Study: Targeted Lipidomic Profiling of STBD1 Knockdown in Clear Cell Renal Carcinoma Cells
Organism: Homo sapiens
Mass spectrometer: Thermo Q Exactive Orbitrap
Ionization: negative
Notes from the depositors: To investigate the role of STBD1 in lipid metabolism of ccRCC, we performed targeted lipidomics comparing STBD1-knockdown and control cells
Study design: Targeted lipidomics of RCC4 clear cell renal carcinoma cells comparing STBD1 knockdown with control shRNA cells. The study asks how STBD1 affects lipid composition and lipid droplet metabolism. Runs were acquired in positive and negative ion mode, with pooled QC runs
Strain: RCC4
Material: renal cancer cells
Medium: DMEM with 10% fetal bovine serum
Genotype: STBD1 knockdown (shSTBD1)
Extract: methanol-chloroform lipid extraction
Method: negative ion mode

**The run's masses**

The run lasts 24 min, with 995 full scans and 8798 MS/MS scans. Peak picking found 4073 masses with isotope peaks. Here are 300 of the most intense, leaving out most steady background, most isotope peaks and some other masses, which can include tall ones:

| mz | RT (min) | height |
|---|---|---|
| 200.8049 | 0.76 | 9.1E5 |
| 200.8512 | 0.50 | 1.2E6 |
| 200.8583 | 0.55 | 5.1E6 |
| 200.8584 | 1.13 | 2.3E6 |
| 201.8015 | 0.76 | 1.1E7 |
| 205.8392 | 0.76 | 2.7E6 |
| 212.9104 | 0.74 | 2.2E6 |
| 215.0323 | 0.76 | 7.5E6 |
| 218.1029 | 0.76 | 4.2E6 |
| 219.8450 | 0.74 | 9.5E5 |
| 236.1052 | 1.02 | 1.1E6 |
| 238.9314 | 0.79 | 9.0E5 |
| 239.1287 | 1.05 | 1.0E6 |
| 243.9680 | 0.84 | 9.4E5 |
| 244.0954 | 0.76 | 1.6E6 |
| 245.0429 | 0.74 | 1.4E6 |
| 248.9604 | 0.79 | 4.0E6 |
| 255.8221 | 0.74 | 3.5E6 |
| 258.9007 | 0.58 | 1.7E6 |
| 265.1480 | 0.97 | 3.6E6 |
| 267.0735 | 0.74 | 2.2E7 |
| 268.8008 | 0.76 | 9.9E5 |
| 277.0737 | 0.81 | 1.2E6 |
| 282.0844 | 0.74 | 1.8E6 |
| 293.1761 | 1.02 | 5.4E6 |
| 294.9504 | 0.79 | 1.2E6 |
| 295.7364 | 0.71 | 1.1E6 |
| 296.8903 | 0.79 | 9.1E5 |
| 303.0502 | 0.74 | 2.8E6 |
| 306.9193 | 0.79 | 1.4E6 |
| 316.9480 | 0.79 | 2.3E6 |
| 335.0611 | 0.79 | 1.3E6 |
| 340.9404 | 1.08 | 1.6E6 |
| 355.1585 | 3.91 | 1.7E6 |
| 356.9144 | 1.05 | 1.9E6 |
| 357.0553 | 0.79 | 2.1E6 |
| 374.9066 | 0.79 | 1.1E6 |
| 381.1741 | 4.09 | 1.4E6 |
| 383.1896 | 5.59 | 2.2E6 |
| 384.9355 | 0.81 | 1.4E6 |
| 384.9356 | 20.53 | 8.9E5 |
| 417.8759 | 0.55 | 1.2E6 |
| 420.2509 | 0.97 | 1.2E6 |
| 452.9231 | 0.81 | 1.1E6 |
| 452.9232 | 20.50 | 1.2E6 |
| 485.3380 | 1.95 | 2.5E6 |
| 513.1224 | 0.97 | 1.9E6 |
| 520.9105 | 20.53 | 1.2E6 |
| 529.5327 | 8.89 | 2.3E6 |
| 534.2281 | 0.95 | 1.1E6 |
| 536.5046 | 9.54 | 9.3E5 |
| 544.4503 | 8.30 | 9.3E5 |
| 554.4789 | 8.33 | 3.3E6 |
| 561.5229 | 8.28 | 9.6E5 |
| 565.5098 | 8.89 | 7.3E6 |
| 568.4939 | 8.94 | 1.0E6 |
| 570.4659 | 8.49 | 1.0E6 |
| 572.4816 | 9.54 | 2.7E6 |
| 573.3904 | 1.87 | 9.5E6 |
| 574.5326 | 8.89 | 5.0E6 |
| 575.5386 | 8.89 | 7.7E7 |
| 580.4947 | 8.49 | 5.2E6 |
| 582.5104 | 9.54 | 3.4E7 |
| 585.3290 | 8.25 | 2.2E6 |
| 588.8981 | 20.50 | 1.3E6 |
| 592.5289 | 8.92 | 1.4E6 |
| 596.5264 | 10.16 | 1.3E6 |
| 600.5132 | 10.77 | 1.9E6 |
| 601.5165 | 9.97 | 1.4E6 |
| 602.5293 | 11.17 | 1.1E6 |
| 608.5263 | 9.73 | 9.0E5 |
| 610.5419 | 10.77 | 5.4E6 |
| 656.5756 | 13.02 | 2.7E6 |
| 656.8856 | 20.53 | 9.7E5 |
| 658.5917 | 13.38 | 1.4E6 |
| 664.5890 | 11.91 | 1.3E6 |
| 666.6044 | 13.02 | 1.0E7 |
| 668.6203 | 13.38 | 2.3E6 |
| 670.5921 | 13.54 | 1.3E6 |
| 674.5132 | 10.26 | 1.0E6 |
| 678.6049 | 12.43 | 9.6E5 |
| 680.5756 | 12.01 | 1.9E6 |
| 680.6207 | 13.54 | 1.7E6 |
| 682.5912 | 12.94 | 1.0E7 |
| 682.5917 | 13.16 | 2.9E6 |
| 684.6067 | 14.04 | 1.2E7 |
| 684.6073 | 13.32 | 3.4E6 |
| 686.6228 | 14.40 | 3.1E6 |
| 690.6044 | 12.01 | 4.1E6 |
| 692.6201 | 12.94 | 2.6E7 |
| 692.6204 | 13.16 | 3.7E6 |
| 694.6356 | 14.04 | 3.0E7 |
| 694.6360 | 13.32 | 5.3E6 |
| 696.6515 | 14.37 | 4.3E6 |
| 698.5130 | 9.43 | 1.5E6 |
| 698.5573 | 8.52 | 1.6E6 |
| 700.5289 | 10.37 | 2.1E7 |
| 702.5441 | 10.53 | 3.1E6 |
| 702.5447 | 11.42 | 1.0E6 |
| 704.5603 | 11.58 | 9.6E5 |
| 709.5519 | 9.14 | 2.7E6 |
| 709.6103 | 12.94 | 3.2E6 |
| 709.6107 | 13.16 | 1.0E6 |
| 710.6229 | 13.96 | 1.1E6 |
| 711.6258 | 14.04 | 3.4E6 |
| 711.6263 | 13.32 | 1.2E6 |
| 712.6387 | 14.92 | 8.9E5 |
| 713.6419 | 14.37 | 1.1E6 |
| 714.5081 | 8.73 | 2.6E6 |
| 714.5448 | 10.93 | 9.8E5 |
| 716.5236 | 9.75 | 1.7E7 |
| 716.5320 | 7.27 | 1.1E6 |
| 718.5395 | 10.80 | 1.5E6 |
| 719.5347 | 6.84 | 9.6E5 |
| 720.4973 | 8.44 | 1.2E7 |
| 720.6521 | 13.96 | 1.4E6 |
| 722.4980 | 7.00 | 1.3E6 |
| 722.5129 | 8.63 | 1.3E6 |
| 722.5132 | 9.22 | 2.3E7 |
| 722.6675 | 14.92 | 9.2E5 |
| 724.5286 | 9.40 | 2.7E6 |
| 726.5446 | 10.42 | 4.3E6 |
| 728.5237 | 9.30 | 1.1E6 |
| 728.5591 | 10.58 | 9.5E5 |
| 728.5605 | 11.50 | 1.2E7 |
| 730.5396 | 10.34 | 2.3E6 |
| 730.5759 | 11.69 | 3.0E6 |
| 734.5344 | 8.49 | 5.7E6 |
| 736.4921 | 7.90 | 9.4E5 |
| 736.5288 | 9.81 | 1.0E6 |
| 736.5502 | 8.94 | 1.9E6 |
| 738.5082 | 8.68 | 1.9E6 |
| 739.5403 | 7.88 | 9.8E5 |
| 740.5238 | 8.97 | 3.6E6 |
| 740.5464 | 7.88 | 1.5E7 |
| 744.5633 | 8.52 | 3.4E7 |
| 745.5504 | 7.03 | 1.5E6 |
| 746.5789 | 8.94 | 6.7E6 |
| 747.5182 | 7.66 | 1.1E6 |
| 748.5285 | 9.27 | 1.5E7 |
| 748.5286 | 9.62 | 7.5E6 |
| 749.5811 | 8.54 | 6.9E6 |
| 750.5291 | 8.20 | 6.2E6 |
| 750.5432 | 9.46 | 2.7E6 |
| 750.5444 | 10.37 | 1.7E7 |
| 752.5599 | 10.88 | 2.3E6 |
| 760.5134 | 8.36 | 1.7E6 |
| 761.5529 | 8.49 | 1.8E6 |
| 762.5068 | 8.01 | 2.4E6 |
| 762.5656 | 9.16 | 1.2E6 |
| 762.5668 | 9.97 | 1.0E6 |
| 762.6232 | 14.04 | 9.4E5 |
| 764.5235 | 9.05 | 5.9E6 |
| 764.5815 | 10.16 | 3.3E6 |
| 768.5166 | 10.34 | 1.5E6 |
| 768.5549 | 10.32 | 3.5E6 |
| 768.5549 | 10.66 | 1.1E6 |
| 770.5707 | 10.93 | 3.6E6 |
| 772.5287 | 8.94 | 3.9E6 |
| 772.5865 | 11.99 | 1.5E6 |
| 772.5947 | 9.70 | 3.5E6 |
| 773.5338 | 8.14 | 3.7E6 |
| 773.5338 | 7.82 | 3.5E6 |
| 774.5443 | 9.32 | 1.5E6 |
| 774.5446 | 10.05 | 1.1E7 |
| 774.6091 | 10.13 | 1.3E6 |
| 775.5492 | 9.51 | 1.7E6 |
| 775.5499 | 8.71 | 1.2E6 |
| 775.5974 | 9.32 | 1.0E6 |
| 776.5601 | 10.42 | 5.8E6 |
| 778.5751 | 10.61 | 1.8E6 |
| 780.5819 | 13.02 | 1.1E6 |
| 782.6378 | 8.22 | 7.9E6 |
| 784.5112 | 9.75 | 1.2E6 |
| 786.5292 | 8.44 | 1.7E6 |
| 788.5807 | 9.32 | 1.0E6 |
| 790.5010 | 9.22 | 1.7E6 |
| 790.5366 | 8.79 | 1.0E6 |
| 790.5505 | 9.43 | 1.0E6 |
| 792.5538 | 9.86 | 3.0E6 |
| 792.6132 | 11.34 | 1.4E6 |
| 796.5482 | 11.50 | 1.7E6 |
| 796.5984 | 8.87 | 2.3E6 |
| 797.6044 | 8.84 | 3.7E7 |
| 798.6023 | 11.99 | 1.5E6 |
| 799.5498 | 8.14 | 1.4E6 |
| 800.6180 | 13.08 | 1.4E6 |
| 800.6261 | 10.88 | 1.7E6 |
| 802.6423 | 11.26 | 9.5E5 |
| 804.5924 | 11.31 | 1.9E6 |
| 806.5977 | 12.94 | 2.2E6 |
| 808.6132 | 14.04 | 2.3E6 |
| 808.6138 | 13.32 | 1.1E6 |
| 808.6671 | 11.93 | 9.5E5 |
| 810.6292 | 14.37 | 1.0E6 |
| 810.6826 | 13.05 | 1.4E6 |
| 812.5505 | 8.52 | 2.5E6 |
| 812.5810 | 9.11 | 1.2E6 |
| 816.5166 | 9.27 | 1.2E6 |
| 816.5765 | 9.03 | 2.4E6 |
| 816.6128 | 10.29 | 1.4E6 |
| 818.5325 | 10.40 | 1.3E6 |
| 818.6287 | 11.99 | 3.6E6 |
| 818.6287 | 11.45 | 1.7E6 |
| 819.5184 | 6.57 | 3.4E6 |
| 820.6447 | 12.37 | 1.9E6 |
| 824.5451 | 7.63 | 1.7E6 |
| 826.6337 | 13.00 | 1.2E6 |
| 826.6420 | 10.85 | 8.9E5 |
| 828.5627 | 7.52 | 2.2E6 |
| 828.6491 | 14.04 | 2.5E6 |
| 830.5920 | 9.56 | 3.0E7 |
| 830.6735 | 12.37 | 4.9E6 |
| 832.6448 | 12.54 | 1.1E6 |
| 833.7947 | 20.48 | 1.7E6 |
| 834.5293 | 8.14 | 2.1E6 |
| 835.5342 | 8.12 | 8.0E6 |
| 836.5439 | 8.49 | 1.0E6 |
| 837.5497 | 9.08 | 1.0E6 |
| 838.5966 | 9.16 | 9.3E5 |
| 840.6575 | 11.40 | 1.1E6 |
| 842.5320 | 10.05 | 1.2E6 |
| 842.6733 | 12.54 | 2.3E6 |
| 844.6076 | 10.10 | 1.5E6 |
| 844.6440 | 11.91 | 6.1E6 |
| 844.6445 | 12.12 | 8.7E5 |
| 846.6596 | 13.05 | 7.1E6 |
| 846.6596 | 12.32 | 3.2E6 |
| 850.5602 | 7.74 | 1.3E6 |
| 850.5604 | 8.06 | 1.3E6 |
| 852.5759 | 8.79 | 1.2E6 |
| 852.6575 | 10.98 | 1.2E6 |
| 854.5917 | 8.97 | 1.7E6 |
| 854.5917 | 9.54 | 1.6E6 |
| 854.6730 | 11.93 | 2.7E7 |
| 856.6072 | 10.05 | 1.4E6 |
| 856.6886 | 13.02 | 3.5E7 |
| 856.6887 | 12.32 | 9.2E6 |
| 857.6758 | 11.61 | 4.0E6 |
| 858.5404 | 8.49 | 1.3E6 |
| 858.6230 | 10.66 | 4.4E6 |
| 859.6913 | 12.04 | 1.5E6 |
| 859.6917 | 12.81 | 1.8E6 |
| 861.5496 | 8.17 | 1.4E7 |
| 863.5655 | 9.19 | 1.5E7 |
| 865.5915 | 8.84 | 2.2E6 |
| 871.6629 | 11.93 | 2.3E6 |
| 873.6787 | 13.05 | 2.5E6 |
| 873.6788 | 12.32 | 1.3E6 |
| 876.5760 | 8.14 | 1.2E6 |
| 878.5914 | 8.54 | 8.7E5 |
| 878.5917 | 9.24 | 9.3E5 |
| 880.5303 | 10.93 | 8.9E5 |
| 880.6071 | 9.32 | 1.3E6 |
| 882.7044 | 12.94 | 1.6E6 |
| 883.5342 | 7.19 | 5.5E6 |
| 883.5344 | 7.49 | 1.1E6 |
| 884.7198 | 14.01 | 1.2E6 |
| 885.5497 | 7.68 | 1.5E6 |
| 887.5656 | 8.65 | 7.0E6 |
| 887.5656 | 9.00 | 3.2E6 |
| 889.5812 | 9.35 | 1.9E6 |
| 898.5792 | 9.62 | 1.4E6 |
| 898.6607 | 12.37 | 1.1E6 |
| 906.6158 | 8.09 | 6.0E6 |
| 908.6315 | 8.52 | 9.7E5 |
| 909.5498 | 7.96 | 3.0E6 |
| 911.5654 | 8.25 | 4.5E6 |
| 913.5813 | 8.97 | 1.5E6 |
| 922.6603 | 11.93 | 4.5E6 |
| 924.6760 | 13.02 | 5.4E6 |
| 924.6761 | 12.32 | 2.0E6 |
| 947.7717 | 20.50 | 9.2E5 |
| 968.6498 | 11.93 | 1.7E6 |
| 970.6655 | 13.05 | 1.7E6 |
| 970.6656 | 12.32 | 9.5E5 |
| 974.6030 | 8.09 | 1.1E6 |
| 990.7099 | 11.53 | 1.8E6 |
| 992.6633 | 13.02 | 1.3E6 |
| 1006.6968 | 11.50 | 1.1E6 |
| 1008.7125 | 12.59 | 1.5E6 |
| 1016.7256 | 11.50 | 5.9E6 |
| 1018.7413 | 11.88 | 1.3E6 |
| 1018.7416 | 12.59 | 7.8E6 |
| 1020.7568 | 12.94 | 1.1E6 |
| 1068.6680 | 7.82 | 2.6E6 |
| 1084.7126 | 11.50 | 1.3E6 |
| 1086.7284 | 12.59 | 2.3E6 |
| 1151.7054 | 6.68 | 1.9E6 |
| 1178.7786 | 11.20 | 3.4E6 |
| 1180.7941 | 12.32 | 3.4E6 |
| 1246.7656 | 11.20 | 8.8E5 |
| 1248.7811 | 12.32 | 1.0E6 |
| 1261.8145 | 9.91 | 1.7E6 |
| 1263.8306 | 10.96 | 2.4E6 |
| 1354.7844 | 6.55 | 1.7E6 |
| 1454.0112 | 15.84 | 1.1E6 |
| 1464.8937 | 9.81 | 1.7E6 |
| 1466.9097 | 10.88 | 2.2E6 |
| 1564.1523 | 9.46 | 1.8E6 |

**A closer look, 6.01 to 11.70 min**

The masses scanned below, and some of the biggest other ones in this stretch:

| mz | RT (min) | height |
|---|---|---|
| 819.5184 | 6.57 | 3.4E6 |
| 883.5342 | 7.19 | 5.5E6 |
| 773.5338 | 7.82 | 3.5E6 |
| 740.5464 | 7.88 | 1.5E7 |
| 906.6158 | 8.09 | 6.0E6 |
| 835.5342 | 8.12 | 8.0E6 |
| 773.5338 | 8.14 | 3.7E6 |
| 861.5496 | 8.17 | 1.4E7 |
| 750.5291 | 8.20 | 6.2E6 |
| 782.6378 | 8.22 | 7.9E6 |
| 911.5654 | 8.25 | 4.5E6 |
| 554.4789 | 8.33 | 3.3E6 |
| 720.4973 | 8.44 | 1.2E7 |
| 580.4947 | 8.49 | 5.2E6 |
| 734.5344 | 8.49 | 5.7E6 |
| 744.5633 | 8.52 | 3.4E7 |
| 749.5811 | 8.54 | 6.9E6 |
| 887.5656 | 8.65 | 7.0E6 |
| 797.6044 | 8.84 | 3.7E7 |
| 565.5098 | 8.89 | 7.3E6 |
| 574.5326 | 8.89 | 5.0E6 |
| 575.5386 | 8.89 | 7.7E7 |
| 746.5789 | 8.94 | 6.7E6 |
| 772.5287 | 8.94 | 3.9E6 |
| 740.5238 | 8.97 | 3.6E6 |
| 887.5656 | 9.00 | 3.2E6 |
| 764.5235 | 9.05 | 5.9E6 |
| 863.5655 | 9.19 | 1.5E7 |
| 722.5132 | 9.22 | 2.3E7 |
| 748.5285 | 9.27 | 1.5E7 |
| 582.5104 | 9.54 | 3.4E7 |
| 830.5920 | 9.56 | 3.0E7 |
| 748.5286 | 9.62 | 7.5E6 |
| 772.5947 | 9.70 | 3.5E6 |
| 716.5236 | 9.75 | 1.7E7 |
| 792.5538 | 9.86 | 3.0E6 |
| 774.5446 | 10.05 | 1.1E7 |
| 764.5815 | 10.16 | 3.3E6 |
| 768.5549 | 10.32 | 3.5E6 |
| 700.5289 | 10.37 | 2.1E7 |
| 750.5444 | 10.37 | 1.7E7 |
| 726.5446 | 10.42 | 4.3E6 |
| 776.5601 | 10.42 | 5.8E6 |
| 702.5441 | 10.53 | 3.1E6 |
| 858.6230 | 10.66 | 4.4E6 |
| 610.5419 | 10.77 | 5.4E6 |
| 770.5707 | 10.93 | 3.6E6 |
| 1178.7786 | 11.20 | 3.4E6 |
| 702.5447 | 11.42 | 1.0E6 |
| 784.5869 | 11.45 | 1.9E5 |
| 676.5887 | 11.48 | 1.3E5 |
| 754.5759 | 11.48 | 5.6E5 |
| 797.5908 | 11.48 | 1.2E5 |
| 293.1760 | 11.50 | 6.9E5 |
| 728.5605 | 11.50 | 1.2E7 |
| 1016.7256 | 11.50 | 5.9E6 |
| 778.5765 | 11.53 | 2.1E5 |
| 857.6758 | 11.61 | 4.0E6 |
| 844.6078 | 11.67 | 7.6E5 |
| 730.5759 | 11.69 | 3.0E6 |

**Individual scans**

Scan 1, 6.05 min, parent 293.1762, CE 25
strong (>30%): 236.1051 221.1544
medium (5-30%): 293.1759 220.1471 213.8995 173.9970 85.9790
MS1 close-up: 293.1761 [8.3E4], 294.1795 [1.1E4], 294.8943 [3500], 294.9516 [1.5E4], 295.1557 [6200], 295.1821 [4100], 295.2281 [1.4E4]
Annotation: Ion C17H25O4-, likely [M-H]- of C17H26O4; structure open. Estimated probability 0.98.
Fragment ions:
- m/z 220.1471 C14H20O2-•
- m/z 221.1544 C14H21O2- (loss of C3H4O2)
- m/z 236.1051 C13H16O4-•
- m/z 293.1759 precursor
Possible structures for C17H26O4 [M-H]- (probability):
- 36% CC(C)(C)C1=CC(O)(CCC(=O)O)C=C(C(C)(C)C)C1=O
- 4% CCOC(=O)C1=CC(O)(C(C)(C)C)C(=O)C(C(C)(C)C)=C1
- 4% (3,5-ditert-butyl-4-hydroxyphenyl) 3-hydroxypropanoate, CC(C)(C)c1cc(OC(=O)CCO)cc(C(C)(C)C)c1O
- 56% other

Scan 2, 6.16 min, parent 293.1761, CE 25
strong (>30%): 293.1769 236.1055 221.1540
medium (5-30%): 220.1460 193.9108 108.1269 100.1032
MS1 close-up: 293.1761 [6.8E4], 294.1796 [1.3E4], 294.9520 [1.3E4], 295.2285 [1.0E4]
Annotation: Ion C17H25O4-, likely [M-H]- of C17H26O4; structure open. Estimated probability 0.97.
Fragment ions:
- m/z 220.1460 C14H20O2-•
- m/z 221.1540 C14H21O2- (loss of C3H4O2)
- m/z 236.1055 C13H16O4-•
- m/z 293.1769 precursor
Possible structures for C17H26O4 [M-H]- (probability):
- 36% CC(C)(C)C1=CC(O)(CCC(=O)O)C=C(C(C)(C)C)C1=O
- 4% CCOC(=O)C1=CC(O)(C(C)(C)C)C(=O)C(C(C)(C)C)=C1
- 4% (3,5-ditert-butyl-4-hydroxyphenyl) 3-hydroxypropanoate, CC(C)(C)c1cc(OC(=O)CCO)cc(C(C)(C)C)c1O
- 56% other

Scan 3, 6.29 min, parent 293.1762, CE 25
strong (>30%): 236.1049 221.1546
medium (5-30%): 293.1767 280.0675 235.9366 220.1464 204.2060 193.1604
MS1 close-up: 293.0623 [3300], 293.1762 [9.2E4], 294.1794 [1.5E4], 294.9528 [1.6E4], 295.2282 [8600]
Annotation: Ion C17H25O4-, likely [M-H]- of C17H26O4; structure open. Estimated probability 0.97.
Fragment ions:
- m/z 193.1604 C13H21O-
- m/z 220.1464 C14H20O2-•
- m/z 221.1546 C14H21O2- (loss of C3H4O2)
- m/z 236.1049 C13H16O4-•
- m/z 293.1767 precursor
Possible structures for C17H26O4 [M-H]- (probability):
- 36% CC(C)(C)C1=CC(O)(CCC(=O)O)C=C(C(C)(C)C)C1=O
- 4% CCOC(=O)C1=CC(O)(C(C)(C)C)C(=O)C(C(C)(C)C)=C1
- 4% (3,5-ditert-butyl-4-hydroxyphenyl) 3-hydroxypropanoate, CC(C)(C)c1cc(OC(=O)CCO)cc(C(C)(C)C)c1O
- 56% other

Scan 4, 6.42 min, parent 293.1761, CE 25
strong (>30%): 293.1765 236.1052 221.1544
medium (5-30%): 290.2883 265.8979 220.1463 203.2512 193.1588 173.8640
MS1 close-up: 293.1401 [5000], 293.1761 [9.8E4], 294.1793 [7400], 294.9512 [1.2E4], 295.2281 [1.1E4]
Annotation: Ion C17H25O4-, likely [M-H]- of C17H26O4; structure open. Estimated probability 0.97.
Fragment ions:
- m/z 193.1588 C13H21O-
- m/z 220.1463 C14H20O2-•
- m/z 221.1544 C14H21O2- (loss of C3H4O2)
- m/z 236.1052 C13H16O4-•
- m/z 293.1765 precursor
Possible structures for C17H26O4 [M-H]- (probability):
- 36% CC(C)(C)C1=CC(O)(CCC(=O)O)C=C(C(C)(C)C)C1=O
- 4% CCOC(=O)C1=CC(O)(C(C)(C)C)C(=O)C(C(C)(C)C)=C1
- 4% (3,5-ditert-butyl-4-hydroxyphenyl) 3-hydroxypropanoate, CC(C)(C)c1cc(OC(=O)CCO)cc(C(C)(C)C)c1O
- 56% other

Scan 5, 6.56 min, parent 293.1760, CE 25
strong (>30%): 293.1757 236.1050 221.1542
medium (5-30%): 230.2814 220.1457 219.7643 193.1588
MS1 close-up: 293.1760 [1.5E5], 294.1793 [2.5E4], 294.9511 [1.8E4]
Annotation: Ion C17H25O4-, likely [M-H]- of C17H26O4; structure open. Estimated probability 0.98.
Fragment ions:
- m/z 193.1588 C13H21O-
- m/z 221.1542 C14H21O2- (loss of C3H4O2)
- m/z 236.1050 C13H16O4-•
- m/z 293.1757 precursor
Possible structures for C17H26O4 [M-H]- (probability):
- 36% CC(C)(C)C1=CC(O)(CCC(=O)O)C=C(C(C)(C)C)C1=O
- 4% CCOC(=O)C1=CC(O)(C(C)(C)C)C(=O)C(C(C)(C)C)=C1
- 4% (3,5-ditert-butyl-4-hydroxyphenyl) 3-hydroxypropanoate, CC(C)(C)c1cc(OC(=O)CCO)cc(C(C)(C)C)c1O
- 56% other

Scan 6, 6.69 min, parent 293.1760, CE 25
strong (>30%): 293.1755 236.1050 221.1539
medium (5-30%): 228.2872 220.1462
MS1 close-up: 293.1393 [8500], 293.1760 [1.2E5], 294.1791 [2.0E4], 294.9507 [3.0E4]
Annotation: Ion C17H25O4-, likely [M-H]- of C17H26O4; structure open. Estimated probability 0.99.
Fragment ions:
- m/z 220.1462 C14H20O2-•
- m/z 221.1539 C14H21O2- (loss of C3H4O2)
- m/z 236.1050 C13H16O4-•
- m/z 293.1755 precursor
Possible structures for C17H26O4 [M-H]- (probability):
- 37% CC(C)(C)C1=CC(O)(CCC(=O)O)C=C(C(C)(C)C)C1=O
- 4% CCOC(=O)C1=CC(O)(C(C)(C)C)C(=O)C(C(C)(C)C)=C1
- 4% (3,5-ditert-butyl-4-hydroxyphenyl) 3-hydroxypropanoate, CC(C)(C)c1cc(OC(=O)CCO)cc(C(C)(C)C)c1O
- 55% other

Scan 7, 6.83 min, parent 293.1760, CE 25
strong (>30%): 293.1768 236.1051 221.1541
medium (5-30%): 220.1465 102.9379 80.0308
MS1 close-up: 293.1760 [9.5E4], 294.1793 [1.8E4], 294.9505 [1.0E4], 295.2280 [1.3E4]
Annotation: The ion is C17H25O4-. Estimated probability 1.00.
Fragment ions:
- m/z 220.1465 C14H20O2-•
- m/z 221.1541 C14H21O2- (loss of C3H4O2)
- m/z 236.1051 C13H16O4-•
- m/z 293.1768 precursor

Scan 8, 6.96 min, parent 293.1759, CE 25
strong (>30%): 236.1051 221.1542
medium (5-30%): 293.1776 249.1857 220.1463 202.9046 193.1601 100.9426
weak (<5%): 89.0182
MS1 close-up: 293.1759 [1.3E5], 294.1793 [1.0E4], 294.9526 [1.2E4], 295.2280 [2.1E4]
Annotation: The ion is C17H25O4-. Estimated probability 1.00.
Fragment ions:
- m/z 193.1601 C13H21O-
- m/z 220.1463 C14H20O2-•
- m/z 221.1542 C14H21O2- (loss of C3H4O2)
- m/z 236.1051 C13H16O4-•
- m/z 249.1857 C16H25O2- (loss of CO2)
- m/z 293.1776 precursor

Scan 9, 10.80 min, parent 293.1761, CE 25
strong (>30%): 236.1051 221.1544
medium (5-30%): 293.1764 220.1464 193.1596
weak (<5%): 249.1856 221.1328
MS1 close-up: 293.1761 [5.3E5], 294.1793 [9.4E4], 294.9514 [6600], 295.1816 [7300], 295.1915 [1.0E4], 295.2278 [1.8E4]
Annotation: The ion is C17H25O4-. Estimated probability 1.00.
Fragment ions:
- m/z 193.1596 C13H21O-
- m/z 220.1464 C14H20O2-•
- m/z 221.1328 C17H17-
- m/z 221.1544 C14H21O2- (loss of C3H4O2)
- m/z 236.1051 C13H16O4-•
- m/z 249.1856 C16H25O2- (loss of CO2)
- m/z 293.1764 precursor

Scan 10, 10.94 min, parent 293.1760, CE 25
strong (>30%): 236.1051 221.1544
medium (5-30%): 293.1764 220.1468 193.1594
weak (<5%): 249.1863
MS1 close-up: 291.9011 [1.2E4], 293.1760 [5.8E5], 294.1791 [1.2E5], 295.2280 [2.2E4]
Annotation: The ion is C17H25O4-. Estimated probability 1.00.
Fragment ions:
- m/z 193.1594 C13H21O-
- m/z 220.1468 C14H20O2-•
- m/z 221.1544 C14H21O2- (loss of C3H4O2)
- m/z 236.1051 C13H16O4-•
- m/z 249.1863 C16H25O2- (loss of CO2)
- m/z 293.1764 precursor

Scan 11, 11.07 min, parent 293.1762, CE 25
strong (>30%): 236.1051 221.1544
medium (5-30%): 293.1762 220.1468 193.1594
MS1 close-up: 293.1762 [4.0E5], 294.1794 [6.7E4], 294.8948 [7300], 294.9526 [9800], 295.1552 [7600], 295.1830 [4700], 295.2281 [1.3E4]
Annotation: The ion is C17H25O4-. Estimated probability 1.00.
Fragment ions:
- m/z 193.1594 C13H21O-
- m/z 220.1468 C14H20O2-•
- m/z 221.1544 C14H21O2- (loss of C3H4O2)
- m/z 236.1051 C13H16O4-•
- m/z 293.1762 precursor

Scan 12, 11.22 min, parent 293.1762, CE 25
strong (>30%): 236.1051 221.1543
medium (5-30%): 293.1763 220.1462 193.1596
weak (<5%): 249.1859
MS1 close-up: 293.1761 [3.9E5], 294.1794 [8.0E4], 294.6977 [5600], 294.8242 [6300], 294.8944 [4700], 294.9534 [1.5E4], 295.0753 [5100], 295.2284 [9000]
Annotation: The ion is C17H25O4-. Estimated probability 1.00.
Fragment ions:
- m/z 193.1596 C13H21O-
- m/z 220.1462 C14H20O2-•
- m/z 221.1543 C14H21O2- (loss of C3H4O2)
- m/z 236.1051 C13H16O4-•
- m/z 249.1859 C16H25O2- (loss of CO2)
- m/z 293.1763 precursor

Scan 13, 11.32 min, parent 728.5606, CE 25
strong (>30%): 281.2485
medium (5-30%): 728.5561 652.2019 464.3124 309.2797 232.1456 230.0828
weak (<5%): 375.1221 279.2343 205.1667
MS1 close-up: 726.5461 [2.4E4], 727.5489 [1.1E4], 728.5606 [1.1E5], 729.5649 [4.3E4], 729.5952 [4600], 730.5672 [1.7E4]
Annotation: Ion C41H79NO7P-, likely [M-H]- of C41H80NO7P; structure open. Estimated probability 0.96.
Fragment ions:
- m/z 230.0828 C13H12NO3-
- m/z 281.2485 C18H33O2-
- m/z 309.2797 C20H37O2-
- m/z 728.5561 precursor

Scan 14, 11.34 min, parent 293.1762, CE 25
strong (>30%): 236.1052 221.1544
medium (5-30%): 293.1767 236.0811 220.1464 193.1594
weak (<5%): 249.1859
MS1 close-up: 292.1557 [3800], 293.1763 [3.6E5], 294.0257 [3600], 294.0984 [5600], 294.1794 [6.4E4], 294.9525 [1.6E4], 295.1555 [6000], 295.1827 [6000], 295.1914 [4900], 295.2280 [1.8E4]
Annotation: The ion is C17H25O4-. Estimated probability 1.00.
Fragment ions:
- m/z 193.1594 C13H21O-
- m/z 220.1464 C14H20O2-•
- m/z 221.1544 C14H21O2- (loss of C3H4O2)
- m/z 236.1052 C13H16O4-•
- m/z 293.1767 precursor

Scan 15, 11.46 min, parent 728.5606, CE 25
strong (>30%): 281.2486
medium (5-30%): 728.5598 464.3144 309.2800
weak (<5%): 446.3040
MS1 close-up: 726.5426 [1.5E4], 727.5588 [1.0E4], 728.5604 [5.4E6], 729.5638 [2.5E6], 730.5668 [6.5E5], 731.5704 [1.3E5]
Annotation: The ion is C41H79NO7P-. Estimated probability 1.00. Class: Glycerophospholipids.
Fragment ions:
- m/z 281.2486 C18H33O2-
- m/z 309.2800 C20H37O2-
- m/z 464.3144 C23H47NO6P-
- m/z 728.5598 precursor

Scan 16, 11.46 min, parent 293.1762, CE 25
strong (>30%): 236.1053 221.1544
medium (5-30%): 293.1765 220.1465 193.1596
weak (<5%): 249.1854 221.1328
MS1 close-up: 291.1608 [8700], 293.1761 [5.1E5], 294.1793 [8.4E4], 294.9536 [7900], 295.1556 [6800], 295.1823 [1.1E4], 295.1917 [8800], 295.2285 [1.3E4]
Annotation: The ion is C17H25O4-. Estimated probability 1.00.
Fragment ions:
- m/z 193.1596 C13H21O-
- m/z 220.1465 C14H20O2-•
- m/z 221.1544 C14H21O2- (loss of C3H4O2)
- m/z 236.1053 C13H16O4-•
- m/z 293.1765 precursor

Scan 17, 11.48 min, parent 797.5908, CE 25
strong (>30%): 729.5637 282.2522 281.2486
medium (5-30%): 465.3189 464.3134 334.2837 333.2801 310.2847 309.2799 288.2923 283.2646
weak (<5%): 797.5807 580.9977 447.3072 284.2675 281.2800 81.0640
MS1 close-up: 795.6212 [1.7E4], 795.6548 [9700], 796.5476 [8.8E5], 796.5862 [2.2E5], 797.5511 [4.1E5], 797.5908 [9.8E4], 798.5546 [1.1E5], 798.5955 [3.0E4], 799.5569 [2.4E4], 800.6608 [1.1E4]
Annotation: The ion is C45H83NO8P-. What was isolated is the M+1 isotope of that ion. The spectrum may be mixed.

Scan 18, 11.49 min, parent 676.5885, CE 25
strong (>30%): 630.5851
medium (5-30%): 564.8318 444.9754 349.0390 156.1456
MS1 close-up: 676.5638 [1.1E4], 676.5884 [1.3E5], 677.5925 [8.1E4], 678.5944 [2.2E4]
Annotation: Best ion formula, uncertain: C42H78NO5-.

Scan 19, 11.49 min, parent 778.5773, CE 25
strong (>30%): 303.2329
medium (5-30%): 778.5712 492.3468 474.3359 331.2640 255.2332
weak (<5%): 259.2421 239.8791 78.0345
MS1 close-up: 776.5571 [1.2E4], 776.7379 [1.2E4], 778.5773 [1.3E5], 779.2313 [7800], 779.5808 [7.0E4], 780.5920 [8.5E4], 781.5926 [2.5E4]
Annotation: The ion is C45H81NO7P-. Estimated probability 1.00. Class: Glycerophospholipids.
Fragment ions:
- m/z 255.2332 C16H31O2-
- m/z 259.2421 C19H31-
- m/z 303.2329 C20H31O2-
- m/z 331.2640 C22H35O2-
- m/z 474.3359 C25H49NO5P-
- m/z 492.3468 C25H51NO6P-
- m/z 778.5712 precursor

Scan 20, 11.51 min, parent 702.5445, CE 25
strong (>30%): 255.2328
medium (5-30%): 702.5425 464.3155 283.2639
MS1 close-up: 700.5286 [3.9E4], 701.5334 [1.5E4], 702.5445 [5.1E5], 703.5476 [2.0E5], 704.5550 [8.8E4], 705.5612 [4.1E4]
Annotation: The ion is C39H77NO7P-. Estimated probability 0.99. Class: Glycerophospholipids.
Fragment ions:
- m/z 255.2328 C16H31O2-
- m/z 283.2639 C18H35O2-
- m/z 464.3155 C23H47NO6P-
- m/z 702.5425 precursor

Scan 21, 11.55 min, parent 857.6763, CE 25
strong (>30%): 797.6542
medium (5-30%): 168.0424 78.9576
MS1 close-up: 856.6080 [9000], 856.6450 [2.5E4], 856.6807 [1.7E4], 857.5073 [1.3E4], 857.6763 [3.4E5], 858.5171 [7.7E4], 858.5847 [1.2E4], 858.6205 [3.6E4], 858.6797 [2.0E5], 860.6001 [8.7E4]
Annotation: Lipid: SM 42:2;O2 (C47H93N2O6P, [M+HCOO]-).
Fragment ions:
- m/z 168.0424 C4H11NO4P-
- m/z 797.6542 C46H90N2O6P- (loss of C2H4O2)

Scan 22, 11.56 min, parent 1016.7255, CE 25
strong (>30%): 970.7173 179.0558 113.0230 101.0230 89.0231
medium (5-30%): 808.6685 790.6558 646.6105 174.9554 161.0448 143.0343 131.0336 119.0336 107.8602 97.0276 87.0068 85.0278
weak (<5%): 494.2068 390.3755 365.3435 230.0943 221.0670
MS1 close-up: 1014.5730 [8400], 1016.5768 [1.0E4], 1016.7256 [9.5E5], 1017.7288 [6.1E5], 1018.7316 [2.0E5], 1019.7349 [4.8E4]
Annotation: The ion is C55H102NO15-. Estimated probability 0.98.
Fragment ions:
- m/z 143.0343 C6H7O4-
- m/z 161.0448 C6H9O5-
- m/z 179.0558 C6H11O6-
- m/z 221.0670 C8H13O7-
- m/z 790.6558 C48H88NO7-
- m/z 808.6685 C48H90NO8-
- m/z 970.7173 C54H100NO13- (loss of CH2O2)

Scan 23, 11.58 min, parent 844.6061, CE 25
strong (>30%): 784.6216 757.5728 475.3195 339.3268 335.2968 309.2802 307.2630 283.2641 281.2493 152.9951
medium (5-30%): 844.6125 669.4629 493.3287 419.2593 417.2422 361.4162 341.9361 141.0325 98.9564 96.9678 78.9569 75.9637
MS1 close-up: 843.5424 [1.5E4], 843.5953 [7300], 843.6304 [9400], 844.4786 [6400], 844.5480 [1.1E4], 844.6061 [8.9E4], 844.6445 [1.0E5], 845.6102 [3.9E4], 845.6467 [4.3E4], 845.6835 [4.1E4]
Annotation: The ion is C46H87NO10P-. Estimated probability 1.00. Class: Glycerophospholipids.
Fragment ions:
- m/z 141.0325 C3H10O4P-
- m/z 152.9951 C3H6O5P-
- m/z 281.2493 C18H33O2-
- m/z 283.2641 C18H35O2-
- m/z 309.2802 C20H37O2-
- m/z 339.3268 C22H43O2-
- m/z 417.2422 C28H33O3-
- m/z 419.2593 C28H35O3-
- m/z 475.3195 C25H48O6P-
- m/z 493.3287 C25H50O7P-
- m/z 757.5728 C43H82O8P- (loss of C3H5NO2)
- m/z 844.6125 precursor

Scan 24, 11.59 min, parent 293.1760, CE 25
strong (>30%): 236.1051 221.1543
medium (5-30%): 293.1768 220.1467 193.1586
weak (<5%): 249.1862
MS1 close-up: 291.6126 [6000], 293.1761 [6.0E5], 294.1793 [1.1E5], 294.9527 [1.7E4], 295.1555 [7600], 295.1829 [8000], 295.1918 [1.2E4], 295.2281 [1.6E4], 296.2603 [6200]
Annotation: The ion is C17H25O4-. Estimated probability 1.00.
Fragment ions:
- m/z 220.1467 C14H20O2-•
- m/z 221.1543 C14H21O2- (loss of C3H4O2)
- m/z 236.1051 C13H16O4-•
- m/z 293.1768 precursor

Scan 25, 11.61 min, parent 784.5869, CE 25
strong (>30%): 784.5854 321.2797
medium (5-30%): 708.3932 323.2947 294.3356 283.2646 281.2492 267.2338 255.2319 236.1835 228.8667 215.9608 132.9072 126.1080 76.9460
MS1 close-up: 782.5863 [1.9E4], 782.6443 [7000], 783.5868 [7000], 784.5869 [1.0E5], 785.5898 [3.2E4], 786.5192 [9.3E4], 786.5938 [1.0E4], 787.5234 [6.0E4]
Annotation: Best ion formula, uncertain: C44H83NO8P-.
Fragment ions:
- m/z 255.2319 C16H31O2-
- m/z 267.2338 C17H31O2-
- m/z 281.2492 C18H33O2-
- m/z 283.2646 C18H35O2-
- m/z 321.2797 C21H37O2-
- m/z 323.2947 C21H39O2-
- m/z 784.5854 precursor

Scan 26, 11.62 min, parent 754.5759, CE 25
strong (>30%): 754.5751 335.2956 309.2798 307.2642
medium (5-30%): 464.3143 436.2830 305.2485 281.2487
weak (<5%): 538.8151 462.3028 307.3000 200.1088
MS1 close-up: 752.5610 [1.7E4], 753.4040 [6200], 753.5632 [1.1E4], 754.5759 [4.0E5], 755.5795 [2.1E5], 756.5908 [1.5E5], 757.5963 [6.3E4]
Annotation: Ion C43H81NO7P-, likely [M-H]- of C43H82NO7P; structure open. Estimated probability 0.96.
Fragment ions:
- m/z 281.2487 C18H33O2-
- m/z 305.2485 C20H33O2-
- m/z 307.2642 C20H35O2-
- m/z 307.3000 C21H39O-
- m/z 309.2798 C20H37O2-
- m/z 335.2956 C22H39O2-
- m/z 436.2830 C21H43NO6P-
- m/z 464.3143 C23H47NO6P-
- m/z 754.5751 precursor

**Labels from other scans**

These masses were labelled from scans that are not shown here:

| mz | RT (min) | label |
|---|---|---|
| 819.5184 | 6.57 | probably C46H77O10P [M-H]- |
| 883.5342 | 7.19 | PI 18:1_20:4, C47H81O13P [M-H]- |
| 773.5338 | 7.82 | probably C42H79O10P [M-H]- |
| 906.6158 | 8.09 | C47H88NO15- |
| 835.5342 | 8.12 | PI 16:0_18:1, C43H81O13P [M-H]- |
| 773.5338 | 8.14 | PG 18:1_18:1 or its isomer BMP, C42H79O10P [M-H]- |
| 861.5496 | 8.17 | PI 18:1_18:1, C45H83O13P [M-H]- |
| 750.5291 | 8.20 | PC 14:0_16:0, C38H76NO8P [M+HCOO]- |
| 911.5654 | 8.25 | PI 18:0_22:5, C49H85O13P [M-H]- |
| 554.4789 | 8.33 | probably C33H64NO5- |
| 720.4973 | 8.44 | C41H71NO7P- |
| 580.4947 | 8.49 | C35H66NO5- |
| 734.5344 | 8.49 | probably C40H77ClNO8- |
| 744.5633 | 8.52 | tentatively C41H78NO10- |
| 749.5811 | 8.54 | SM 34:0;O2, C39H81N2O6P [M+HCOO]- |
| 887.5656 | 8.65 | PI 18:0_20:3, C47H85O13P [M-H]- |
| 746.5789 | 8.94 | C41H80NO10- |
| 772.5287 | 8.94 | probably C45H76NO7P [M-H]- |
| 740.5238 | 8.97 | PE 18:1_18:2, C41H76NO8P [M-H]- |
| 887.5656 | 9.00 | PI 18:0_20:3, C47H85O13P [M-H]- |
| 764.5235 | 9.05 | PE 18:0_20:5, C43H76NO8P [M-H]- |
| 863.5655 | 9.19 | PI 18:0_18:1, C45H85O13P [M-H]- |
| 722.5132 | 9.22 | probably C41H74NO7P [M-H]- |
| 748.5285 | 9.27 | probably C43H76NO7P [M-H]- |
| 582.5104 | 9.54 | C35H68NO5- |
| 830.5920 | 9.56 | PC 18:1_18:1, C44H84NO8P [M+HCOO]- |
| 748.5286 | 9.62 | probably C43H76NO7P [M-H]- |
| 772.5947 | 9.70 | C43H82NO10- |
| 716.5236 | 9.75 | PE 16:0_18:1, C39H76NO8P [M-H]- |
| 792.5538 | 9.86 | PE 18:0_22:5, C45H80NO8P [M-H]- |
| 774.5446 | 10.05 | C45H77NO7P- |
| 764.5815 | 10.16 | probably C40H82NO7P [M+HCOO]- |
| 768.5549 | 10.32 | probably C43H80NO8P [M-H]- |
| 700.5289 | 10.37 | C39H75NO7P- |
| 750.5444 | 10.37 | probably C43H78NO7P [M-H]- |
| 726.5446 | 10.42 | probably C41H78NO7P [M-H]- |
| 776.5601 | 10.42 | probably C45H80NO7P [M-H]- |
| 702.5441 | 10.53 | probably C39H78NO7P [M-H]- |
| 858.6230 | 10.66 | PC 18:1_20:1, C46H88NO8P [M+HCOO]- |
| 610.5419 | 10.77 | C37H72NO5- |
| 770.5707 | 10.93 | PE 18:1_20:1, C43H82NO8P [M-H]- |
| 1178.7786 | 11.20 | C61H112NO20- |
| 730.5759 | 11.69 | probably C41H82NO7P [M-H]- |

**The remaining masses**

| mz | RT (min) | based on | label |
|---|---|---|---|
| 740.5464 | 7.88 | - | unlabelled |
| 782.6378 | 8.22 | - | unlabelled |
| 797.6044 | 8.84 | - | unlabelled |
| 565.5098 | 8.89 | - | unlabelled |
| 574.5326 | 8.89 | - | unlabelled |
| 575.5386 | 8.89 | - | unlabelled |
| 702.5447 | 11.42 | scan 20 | C39H77NO7P- |
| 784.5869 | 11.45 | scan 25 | tentatively C44H83NO8P- |
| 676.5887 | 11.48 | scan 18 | tentatively C42H78NO5- |
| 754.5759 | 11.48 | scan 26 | probably C43H82NO7P [M-H]- |
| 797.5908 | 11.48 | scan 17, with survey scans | probably an isotope peak of 796.5862 |
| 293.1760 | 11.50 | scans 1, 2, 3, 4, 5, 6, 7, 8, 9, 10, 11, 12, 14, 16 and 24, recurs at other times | probably C17H26O4 [M-H]- (perhaps background, or a peak's tail) |
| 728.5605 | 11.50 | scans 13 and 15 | probably C41H80NO7P [M-H]- |
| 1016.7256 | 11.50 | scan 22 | C55H102NO15- |
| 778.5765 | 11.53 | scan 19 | C45H81NO7P- |
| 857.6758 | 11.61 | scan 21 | SM 42:2;O2, C47H93N2O6P [M+HCOO]- |
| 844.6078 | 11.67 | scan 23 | C46H87NO10P- |